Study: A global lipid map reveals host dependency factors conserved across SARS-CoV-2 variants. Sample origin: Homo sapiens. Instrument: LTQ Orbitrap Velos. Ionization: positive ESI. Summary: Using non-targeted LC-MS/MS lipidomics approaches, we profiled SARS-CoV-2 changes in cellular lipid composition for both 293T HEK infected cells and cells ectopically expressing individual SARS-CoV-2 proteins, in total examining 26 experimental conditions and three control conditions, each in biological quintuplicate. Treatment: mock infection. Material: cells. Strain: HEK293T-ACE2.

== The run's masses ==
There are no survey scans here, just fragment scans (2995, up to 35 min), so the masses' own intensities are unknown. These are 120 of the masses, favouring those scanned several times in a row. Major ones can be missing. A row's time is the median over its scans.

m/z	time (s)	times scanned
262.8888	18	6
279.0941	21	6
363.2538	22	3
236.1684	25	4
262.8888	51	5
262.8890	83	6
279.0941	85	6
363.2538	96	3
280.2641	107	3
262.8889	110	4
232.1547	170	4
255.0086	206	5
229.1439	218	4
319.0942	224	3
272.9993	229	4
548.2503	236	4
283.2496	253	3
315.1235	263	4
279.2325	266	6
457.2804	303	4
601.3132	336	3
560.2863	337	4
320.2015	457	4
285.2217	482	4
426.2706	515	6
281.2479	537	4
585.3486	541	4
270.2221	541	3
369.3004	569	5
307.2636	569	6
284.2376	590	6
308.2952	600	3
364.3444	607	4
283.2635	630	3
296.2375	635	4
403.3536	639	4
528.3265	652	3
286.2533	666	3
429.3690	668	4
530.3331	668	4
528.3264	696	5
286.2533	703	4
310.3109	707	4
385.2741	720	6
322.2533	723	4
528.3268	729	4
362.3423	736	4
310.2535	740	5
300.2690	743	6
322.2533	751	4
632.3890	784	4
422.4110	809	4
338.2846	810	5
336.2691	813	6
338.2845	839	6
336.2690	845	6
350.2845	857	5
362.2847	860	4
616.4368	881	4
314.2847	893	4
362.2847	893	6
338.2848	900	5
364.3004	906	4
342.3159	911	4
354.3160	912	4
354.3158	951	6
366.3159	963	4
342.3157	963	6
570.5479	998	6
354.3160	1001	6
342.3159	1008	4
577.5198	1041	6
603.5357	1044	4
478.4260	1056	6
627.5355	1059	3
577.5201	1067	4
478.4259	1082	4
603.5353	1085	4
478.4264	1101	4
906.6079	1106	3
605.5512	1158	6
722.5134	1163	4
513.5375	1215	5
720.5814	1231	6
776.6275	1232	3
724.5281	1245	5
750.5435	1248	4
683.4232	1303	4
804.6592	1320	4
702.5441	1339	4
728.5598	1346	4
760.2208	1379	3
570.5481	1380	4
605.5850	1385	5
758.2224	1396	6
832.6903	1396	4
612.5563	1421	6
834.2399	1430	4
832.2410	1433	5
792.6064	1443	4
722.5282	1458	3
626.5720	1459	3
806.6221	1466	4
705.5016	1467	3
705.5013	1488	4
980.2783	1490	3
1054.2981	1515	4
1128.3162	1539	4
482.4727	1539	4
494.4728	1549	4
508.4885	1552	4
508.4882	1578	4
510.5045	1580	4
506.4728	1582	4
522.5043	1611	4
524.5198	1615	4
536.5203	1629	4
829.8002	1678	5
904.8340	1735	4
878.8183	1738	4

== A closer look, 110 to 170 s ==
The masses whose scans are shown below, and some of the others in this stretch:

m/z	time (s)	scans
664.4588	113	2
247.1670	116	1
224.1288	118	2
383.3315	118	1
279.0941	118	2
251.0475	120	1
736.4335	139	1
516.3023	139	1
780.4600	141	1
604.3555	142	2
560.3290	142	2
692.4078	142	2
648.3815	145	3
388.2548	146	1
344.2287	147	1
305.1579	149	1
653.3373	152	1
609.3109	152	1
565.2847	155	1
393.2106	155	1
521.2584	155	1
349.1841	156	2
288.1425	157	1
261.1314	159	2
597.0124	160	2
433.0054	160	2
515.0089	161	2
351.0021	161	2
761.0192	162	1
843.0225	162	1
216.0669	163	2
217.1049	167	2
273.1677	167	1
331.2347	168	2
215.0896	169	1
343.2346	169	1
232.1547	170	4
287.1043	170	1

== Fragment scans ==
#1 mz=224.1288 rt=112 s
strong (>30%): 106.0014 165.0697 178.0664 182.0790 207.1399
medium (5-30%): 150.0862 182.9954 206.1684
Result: Best ion formula, uncertain: C12H18NO3+. A better scan would help confirm this. Some main peaks are unassigned, so the spectrum may be mixed.

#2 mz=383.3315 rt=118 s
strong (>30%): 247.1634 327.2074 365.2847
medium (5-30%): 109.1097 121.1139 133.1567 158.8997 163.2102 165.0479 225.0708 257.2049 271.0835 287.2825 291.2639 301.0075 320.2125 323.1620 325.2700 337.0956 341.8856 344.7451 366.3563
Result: Best ion formula, uncertain: C27H43O+. A better scan would help confirm this. Some main peaks are unassigned, so the spectrum may be mixed.

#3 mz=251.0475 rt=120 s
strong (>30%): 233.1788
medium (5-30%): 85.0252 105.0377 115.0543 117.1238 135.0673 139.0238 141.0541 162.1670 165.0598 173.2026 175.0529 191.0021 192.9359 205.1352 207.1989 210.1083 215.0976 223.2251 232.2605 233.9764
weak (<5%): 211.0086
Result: Low-mass fragments fit 115.0543 C9H7+.

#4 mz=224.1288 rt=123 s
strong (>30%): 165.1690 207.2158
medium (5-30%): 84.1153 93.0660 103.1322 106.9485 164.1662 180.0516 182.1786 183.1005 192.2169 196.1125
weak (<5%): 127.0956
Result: Best ion formula, uncertain: C12H18NO3+. A better scan would help confirm this. Some main peaks are unassigned, so the spectrum may be mixed.

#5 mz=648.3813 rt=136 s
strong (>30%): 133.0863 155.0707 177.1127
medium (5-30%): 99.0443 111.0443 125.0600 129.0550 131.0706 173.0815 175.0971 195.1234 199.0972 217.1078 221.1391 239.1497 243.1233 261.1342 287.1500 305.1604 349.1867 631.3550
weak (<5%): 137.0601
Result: Likely formula C28H54O15 ([M+NH4]+, ion C28H58NO15+). Confidence 0.78.

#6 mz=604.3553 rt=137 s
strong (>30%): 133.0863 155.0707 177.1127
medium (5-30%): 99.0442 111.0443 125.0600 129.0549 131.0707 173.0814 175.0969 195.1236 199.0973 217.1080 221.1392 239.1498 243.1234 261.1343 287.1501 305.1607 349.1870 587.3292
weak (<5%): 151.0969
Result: Neutral losses: NH3 to 587.3292. Likely formula C26H50O14 ([M+NH4]+, ion C26H54NO14+). Confidence 0.78.

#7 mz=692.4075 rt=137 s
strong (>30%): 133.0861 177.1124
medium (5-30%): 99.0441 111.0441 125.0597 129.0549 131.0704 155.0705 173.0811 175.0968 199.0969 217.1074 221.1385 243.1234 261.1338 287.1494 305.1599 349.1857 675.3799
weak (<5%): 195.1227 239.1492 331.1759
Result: Best ion formula, uncertain: C30H62NO16+. Confidence 0.52.

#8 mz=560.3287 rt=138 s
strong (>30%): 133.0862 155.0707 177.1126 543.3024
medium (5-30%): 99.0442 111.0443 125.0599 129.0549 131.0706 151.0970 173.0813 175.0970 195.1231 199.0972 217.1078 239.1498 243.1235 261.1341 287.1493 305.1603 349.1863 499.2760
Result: Neutral losses: NH3 to 543.3024. Likely formula C24H46O13 ([M+NH4]+, ion C24H50NO13+). Confidence 0.81.

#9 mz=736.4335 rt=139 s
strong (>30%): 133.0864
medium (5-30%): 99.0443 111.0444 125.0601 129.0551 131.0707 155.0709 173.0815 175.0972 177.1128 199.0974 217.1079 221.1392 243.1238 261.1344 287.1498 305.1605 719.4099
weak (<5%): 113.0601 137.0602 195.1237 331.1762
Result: Best ion formula, uncertain: C32H66NO17+. Confidence 0.57.

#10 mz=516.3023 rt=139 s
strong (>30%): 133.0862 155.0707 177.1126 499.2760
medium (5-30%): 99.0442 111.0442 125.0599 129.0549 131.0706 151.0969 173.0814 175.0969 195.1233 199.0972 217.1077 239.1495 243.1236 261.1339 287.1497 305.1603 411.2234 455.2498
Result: Neutral losses: NH3 to 499.2760. Likely formula C22H42O12 ([M+NH4]+, ion C22H46NO12+). Confidence 0.81.
Ranked candidates for C22H42O12 [M+NH4]+: OCCOCCOCCOCCOC1COC2C(OCCOCCOCCOCCO)COC12 (0.11) | O=C(CCCCC(=O)OCCOCCOCCOCCO)OCCOCCOCCOCCO (0.05) | none of these (0.84)

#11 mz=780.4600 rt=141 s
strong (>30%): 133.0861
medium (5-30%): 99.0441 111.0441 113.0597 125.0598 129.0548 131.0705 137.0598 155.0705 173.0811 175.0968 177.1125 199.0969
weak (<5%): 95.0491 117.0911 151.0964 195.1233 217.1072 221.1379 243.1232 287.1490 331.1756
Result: Low-mass fragments fit 155.0705 C8H11O3+, 133.0861 C6H13O3+, 131.0705 C6H11O3+, 111.0441 C6H7O2+, 99.0441 C5H7O2+. Commonly read as 133.0861 (polyethylene glycol unit), though other structures fit.

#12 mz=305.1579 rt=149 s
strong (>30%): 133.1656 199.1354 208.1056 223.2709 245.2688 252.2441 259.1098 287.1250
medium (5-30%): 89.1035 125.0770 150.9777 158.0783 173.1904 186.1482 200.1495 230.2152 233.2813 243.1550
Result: Ion formula C12H26NaO7+; adduct and structure open. This ion alone may not settle the call. Some main peaks are unassigned, so the spectrum may be mixed.

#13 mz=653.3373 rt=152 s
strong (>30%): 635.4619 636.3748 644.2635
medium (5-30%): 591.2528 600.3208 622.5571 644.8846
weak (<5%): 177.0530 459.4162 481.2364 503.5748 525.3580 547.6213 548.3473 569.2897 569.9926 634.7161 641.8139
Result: Best ion formula, uncertain: C28H54NaO15+. This ion alone may not settle the call.

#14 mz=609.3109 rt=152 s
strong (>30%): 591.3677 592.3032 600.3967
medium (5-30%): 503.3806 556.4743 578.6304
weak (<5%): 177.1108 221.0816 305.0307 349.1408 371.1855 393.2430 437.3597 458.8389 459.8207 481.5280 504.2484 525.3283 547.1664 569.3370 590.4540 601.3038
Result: Best ion formula, uncertain: C26H50NaO14+. This ion alone may not settle the call.

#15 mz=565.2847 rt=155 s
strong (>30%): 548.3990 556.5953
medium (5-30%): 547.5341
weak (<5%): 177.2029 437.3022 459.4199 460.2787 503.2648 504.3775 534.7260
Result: Best ion formula, uncertain: C24H46NaO13+. This ion alone may not settle the call. Some main peaks are unassigned, so the spectrum may be mixed.

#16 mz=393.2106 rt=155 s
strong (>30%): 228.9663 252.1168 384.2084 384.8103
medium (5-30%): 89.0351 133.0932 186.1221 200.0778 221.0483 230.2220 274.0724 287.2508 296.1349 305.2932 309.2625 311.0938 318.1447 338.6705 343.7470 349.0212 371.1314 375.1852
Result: Best ion formula, uncertain: C16H34NaO9+. This ion alone may not settle the call. Some main peaks are unassigned, so the spectrum may be mixed.

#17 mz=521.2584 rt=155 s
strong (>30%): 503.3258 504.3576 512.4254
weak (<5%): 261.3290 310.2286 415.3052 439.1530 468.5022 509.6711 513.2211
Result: Best ion formula, uncertain: C22H42NaO12+. This ion alone may not settle the call. Some main peaks are unassigned, so the spectrum may be mixed.

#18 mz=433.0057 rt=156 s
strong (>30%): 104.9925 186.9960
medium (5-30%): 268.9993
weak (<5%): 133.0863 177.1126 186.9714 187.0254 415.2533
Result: Probably not a sample metabolite as such: salt cluster ion, C10H15O10Na6+. Confidence 0.87.

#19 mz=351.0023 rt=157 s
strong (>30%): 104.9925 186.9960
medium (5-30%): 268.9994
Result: Probably not a sample metabolite as such: salt cluster ion, C8H12O8Na5+. Confidence 0.97.

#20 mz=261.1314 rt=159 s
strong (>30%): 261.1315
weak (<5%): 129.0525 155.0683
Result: Best ion formula, uncertain: C10H22NaO6+. Confidence 0.81.

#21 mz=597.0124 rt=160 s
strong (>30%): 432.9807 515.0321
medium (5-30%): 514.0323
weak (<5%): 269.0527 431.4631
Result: Probably not a sample metabolite as such: salt cluster ion, C14H21O14Na8+. A better scan would help confirm this. Confidence 0.92.

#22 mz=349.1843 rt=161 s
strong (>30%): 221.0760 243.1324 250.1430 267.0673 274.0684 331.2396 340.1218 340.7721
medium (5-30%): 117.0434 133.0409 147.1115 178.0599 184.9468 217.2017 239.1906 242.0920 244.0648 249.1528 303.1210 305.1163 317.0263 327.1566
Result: Best ion formula, uncertain: C14H30NaO8+. This ion alone may not settle the call. Some main peaks are unassigned, so the spectrum may be mixed.

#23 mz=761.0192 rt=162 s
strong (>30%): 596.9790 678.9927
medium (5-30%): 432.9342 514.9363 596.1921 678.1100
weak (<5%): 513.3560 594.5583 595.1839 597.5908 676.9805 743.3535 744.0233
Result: Probably not a sample metabolite as such: salt cluster ion, C18H27O18Na10+. A better scan would help confirm this. Confidence 0.83.

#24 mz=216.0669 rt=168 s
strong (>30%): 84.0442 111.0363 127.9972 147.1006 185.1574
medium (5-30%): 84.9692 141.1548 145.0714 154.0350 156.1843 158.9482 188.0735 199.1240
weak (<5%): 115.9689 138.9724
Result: Ion formula C7H15NNaO3S+; adduct and structure open. A better scan would help confirm this. Some main peaks are unassigned, so the spectrum may be mixed.

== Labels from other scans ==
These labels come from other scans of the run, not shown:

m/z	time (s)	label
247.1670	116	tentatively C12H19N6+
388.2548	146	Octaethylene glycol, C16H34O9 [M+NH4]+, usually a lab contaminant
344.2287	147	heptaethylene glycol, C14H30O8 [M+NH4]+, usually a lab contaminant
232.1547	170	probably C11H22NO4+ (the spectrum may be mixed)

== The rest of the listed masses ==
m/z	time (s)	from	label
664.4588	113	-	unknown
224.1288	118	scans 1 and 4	tentatively C12H18NO3+ (the spectrum may be mixed)
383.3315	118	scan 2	tentatively C27H43O+ (the spectrum may be mixed)
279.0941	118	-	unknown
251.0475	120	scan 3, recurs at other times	unknown (perhaps background, or a peak's tail)
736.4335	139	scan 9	tentatively C32H66NO17+, in a PEG-type series, so probably a contaminant
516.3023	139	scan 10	probably C22H42O12 [M+NH4]+, in a PEG-type series, so probably a contaminant
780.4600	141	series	likely an ethoxylated polymer, in a series 44.026 Da apart in neutral mass
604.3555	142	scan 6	probably C26H50O14 [M+NH4]+, in a PEG-type series, so probably a contaminant
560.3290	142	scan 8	probably C24H46O13 [M+NH4]+, in a PEG-type series, so probably a contaminant
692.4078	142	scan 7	tentatively C30H62NO16+, in a PEG-type series, so probably a contaminant
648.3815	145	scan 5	probably C28H54O15 [M+NH4]+, in a PEG-type series, so probably a contaminant
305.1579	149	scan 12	probably C12H26NaO7+ (the spectrum may be mixed), in a PEG-type series, so probably a contaminant
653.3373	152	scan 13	tentatively C28H54NaO15+
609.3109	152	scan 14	tentatively C26H50NaO14+
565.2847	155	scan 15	tentatively C24H46NaO13+ (the spectrum may be mixed)
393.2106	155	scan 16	tentatively C16H34NaO9+ (the spectrum may be mixed), in a PEG-type series, so probably a contaminant
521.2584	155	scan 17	tentatively C22H42NaO12+ (the spectrum may be mixed)
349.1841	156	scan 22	tentatively C14H30NaO8+ (the spectrum may be mixed), in a PEG-type series, so probably a contaminant
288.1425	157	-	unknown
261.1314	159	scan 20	tentatively C10H22NaO6+, in a PEG-type series, so probably a contaminant
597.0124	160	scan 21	probably a salt cluster ion
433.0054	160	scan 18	probably a salt cluster ion
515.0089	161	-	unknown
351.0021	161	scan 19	probably a salt cluster ion
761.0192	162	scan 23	probably a salt cluster ion
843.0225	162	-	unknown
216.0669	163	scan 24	probably C7H15NNaO3S+ (the spectrum may be mixed)
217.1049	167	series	likely an ethoxylated polymer, in a series 44.026 Da apart in neutral mass
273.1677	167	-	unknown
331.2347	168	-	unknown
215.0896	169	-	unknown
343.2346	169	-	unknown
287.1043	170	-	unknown